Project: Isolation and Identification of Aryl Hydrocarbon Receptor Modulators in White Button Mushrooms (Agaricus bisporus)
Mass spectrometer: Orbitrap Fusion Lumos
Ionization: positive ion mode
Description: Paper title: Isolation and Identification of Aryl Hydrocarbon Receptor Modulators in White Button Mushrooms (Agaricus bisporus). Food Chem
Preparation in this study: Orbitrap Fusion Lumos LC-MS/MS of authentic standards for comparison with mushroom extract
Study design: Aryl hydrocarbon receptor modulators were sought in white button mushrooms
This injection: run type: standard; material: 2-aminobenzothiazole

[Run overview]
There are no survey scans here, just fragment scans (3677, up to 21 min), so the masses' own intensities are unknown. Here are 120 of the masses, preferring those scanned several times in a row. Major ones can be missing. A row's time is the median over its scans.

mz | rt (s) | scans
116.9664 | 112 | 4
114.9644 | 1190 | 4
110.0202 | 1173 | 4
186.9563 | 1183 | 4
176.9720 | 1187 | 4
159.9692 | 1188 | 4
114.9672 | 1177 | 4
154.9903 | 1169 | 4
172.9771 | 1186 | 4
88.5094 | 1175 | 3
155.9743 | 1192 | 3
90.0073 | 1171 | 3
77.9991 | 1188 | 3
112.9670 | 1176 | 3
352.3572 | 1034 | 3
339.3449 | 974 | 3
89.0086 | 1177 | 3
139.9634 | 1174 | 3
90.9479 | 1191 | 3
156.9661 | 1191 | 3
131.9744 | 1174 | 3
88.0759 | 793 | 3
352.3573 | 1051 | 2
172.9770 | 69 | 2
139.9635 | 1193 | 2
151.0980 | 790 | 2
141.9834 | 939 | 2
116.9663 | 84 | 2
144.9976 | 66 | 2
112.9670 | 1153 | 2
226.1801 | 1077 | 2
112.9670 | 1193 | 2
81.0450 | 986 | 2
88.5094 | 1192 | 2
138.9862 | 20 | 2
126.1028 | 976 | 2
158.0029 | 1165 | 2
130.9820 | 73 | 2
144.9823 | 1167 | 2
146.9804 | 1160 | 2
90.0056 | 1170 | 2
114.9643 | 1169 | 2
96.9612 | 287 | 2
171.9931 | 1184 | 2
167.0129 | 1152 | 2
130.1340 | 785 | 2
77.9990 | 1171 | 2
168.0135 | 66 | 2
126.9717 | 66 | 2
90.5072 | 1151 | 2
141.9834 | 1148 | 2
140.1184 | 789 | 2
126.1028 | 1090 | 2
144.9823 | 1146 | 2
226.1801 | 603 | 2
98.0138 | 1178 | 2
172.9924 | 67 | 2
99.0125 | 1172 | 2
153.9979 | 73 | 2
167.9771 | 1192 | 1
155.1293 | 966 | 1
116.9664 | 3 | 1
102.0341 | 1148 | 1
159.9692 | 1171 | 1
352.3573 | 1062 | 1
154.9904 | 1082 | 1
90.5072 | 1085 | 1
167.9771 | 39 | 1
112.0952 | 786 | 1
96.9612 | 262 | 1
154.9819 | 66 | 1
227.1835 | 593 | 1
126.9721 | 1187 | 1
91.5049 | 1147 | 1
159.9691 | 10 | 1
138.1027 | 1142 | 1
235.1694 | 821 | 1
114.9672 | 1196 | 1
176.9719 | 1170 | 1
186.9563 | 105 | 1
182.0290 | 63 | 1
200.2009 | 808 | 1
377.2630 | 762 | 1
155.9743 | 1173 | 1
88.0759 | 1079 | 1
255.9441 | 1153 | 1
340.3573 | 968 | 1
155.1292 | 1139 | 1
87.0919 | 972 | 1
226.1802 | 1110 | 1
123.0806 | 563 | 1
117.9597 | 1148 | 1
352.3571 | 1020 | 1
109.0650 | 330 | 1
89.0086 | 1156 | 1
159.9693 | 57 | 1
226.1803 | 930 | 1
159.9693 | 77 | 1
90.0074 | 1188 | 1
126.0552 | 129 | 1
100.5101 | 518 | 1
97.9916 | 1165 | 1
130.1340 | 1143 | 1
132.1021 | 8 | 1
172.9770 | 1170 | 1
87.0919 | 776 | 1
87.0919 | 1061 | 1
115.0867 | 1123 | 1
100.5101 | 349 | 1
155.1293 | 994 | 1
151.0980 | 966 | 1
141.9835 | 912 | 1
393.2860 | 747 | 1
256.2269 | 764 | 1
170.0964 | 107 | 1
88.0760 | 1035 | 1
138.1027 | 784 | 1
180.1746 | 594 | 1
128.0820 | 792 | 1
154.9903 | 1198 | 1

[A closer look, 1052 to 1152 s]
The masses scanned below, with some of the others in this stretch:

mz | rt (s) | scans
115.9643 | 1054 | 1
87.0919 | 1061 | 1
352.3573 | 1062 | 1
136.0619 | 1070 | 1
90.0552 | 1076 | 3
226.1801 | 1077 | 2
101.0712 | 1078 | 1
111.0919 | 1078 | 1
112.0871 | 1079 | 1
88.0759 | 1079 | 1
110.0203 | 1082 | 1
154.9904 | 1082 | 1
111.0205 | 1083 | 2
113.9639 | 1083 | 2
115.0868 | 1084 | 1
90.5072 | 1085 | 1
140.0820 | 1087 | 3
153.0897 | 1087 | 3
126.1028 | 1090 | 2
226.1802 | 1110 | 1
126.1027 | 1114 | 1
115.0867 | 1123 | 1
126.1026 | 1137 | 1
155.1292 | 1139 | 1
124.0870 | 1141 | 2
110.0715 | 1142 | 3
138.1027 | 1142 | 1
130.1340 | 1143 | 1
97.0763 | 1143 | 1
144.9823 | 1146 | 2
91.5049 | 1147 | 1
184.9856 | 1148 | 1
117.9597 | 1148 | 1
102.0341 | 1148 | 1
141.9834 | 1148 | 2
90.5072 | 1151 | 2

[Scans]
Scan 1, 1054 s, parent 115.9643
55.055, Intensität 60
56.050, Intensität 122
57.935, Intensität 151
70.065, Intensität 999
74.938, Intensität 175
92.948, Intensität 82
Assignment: No confident formula. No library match.

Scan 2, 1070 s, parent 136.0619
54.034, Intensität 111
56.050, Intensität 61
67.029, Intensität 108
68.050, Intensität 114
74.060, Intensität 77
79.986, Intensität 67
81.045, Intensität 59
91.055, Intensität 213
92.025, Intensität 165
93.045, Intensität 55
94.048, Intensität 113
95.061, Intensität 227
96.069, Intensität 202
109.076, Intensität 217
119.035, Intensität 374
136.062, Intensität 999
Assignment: Ion formula C5H6N5+; adduct and structure open.

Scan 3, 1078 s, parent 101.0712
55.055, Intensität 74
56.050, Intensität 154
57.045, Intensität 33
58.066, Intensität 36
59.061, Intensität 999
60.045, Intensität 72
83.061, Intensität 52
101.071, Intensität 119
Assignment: Likely formula C4H8N2O ([M+H]+, ion C4H9N2O+). Confidence 0.80.
Candidates for C4H8N2O [M+H]+, with the chance of each: N-(1-aminoethylidene)acetamide, CC(=O)N=C(C)N, p=0.20; N-(methyliminomethyl)acetamide, CN=CNC(C)=O, p=0.05; none of these, p=0.75
Peak formulas, by exact mass: m/z 101.071 C4H9N2O+ precursor; m/z 83.061 C4H7N2+; m/z 60.045 C2H6NO+; m/z 59.061 C2H7N2+; m/z 56.050 C3H6N+

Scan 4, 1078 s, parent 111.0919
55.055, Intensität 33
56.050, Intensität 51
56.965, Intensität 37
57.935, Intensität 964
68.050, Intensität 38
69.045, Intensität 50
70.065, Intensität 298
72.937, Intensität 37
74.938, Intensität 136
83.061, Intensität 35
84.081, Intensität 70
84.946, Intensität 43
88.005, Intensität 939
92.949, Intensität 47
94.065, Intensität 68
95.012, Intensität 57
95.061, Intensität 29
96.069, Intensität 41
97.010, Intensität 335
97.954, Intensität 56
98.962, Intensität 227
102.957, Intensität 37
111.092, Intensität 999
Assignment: Ion formula probably C6H11N2+. A better scan would help confirm this. Some main peaks are unassigned, so the spectrum may be mixed.

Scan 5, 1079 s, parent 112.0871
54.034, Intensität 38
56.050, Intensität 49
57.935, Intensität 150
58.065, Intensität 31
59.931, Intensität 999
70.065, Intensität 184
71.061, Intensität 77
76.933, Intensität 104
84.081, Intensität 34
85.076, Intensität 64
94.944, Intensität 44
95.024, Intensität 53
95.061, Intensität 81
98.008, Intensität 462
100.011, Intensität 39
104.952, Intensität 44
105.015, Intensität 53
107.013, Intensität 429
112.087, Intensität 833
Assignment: Likely formula C5H9N3 ([M+H]+, ion C5H10N3+). Some main peaks are unassigned, so the spectrum may be mixed.

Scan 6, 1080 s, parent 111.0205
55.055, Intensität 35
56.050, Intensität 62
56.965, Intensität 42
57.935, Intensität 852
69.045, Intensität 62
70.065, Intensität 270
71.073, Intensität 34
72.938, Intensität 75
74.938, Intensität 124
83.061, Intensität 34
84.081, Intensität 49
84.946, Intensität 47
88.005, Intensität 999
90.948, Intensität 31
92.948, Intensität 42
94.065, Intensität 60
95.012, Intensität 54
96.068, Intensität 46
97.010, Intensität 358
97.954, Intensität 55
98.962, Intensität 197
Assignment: No confident formula. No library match.

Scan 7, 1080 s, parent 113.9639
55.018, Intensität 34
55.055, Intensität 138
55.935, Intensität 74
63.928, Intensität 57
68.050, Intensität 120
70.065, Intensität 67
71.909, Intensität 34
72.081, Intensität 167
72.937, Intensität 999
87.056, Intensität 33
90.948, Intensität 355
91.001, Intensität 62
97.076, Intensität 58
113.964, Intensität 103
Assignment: Probably not a sample metabolite as such: iron adduct ion, FeC2H4NO+. Confidence 0.97.

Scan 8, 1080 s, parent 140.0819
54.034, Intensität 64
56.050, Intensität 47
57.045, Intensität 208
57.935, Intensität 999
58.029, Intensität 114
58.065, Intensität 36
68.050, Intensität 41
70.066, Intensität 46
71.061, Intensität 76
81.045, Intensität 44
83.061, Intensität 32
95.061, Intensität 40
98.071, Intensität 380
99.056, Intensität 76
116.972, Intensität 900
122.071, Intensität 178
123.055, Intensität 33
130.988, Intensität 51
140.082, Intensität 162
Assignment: Likely formula C6H9N3O ([M+H]+, ion C6H10N3O+). Some main peaks are unassigned, so the spectrum may be mixed.

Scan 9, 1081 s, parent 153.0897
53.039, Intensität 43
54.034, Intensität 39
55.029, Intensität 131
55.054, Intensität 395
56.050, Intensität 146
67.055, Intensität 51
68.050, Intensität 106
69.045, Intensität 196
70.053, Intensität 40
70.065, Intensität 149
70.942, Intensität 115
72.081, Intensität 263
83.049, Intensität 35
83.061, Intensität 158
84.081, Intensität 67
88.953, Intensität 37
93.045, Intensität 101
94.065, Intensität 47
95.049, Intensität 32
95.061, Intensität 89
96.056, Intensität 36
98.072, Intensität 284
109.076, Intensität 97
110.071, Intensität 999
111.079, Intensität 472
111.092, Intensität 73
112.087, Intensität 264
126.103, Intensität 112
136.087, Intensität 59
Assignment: Precursor loses C2H2O to 111.079. By mass alone: 136.087 C7H10N3+, 112.087 C5H10N3+, 111.092 C6H11N2+, 110.071 C5H8N3+, 109.076 C6H9N2+, 98.072 C4H8N3+, 95.061 C5H7N2+, 93.045 C5H5N2+, 84.081 C5H10N+, 83.061 C4H7N2+, 72.081 C4H10N+, 67.055 C5H7+, 55.054 C4H7+. Often a marker: 110.071 (histidine immonium); isomers are possible. No confident formula. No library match.

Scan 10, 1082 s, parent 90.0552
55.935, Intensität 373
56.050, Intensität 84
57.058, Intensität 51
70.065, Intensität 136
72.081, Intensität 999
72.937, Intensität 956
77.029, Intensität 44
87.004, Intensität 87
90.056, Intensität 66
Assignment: Ion formula probably C3H8NO2+. Some main peaks are unassigned, so the spectrum may be mixed.

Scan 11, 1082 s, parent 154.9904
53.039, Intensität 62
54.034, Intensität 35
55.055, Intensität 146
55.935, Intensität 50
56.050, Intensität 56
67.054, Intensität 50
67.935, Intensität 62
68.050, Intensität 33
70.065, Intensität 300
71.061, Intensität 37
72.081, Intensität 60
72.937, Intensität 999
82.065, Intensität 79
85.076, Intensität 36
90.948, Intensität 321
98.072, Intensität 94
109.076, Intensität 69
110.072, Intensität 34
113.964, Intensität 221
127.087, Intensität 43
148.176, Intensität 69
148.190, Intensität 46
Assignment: Probably not a sample metabolite as such: iron adduct ion, FeC4H7N2O+. Confidence 0.93.

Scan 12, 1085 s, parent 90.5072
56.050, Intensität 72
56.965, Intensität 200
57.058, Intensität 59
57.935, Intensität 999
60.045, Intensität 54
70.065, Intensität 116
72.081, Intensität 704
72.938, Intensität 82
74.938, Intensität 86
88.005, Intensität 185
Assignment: No confident formula. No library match.

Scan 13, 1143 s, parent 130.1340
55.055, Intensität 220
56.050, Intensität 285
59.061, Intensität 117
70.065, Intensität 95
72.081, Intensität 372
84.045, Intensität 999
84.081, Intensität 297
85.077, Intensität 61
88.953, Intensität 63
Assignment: Likely formula C6H15N3 ([M+H]+, ion C6H16N3+). Confidence 0.94.
Peak formulas, by exact mass: m/z 85.077 C4H9N2+; m/z 84.081 C5H10N+; m/z 72.081 C4H10N+; m/z 70.065 C4H8N+; m/z 59.061 C2H7N2+; m/z 56.050 C3H6N+; m/z 55.055 C4H7+

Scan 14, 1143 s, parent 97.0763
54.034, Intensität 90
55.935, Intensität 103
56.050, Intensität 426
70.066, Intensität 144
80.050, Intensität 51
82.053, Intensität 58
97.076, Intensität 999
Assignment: Ion formula C5H9N2+; adduct and structure open. Confidence 1.00.
Peak formulas, by exact mass: m/z 97.076 C5H9N2+ precursor; m/z 80.050 C5H6N+; m/z 70.066 C4H8N+; m/z 56.050 C3H6N+; m/z 54.034 C3H4N+

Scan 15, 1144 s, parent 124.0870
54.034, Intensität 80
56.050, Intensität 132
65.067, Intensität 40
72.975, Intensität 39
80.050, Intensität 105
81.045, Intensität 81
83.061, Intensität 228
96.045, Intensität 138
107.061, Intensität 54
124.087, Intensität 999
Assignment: Ion formula C6H10N3+; adduct and structure open. Confidence 1.00.
Peak formulas, by exact mass: m/z 124.087 C6H10N3+ precursor; m/z 107.061 C6H7N2+; m/z 83.061 C4H7N2+; m/z 81.045 C4H5N2+; m/z 80.050 C5H6N+; m/z 56.050 C3H6N+; m/z 54.034 C3H4N+

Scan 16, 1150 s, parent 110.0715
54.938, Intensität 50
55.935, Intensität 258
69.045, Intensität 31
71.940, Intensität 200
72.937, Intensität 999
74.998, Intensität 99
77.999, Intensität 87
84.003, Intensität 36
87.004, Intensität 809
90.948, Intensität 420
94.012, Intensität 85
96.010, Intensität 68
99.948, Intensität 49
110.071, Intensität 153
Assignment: Ion formula probably C5H8N3+. This spectrum alone may not be enough to confirm it. Some main peaks are unassigned, so the spectrum may be mixed.

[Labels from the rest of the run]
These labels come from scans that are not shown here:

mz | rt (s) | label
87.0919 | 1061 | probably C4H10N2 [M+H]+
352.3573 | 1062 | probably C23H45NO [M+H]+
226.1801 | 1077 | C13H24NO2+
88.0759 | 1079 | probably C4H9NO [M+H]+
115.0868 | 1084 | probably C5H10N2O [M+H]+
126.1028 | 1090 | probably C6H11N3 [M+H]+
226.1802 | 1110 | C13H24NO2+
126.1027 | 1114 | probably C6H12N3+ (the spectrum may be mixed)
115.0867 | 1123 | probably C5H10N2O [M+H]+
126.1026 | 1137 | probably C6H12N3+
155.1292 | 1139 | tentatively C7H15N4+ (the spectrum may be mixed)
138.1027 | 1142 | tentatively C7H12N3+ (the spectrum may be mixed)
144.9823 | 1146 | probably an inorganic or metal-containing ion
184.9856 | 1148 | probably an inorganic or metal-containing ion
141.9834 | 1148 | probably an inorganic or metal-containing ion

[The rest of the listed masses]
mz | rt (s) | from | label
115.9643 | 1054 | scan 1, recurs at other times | unknown (perhaps background, or a peak's tail)
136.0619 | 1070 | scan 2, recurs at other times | probably C5H6N5+ (perhaps background, or a peak's tail)
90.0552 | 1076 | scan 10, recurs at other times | tentatively C3H8NO2+ (the spectrum may be mixed) (perhaps background, or a peak's tail)
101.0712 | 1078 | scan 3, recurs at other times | probably C4H8N2O [M+H]+ (perhaps background, or a peak's tail)
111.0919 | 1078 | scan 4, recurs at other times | tentatively C6H11N2+ (the spectrum may be mixed) (perhaps background, or a peak's tail)
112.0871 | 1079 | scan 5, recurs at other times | probably C5H9N3 [M+H]+ (the spectrum may be mixed) (perhaps background, or a peak's tail)
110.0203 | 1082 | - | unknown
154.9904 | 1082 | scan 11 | probably an iron adduct ion
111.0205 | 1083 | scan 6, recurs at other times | unknown (perhaps background, or a peak's tail)
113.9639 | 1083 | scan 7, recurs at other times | probably an iron adduct ion (perhaps background, or a peak's tail)
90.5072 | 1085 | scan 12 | unknown
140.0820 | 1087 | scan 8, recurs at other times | probably C6H9N3O [M+H]+ (the spectrum may be mixed) (perhaps background, or a peak's tail)
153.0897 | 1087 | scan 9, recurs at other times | unknown (perhaps background, or a peak's tail)
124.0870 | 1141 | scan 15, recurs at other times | C6H10N3+ (perhaps background, or a peak's tail)
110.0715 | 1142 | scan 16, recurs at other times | tentatively C5H8N3+ (the spectrum may be mixed) (perhaps background, or a peak's tail)
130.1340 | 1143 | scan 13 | probably C6H15N3 [M+H]+
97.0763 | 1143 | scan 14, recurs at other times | C5H9N2+ (perhaps background, or a peak's tail)
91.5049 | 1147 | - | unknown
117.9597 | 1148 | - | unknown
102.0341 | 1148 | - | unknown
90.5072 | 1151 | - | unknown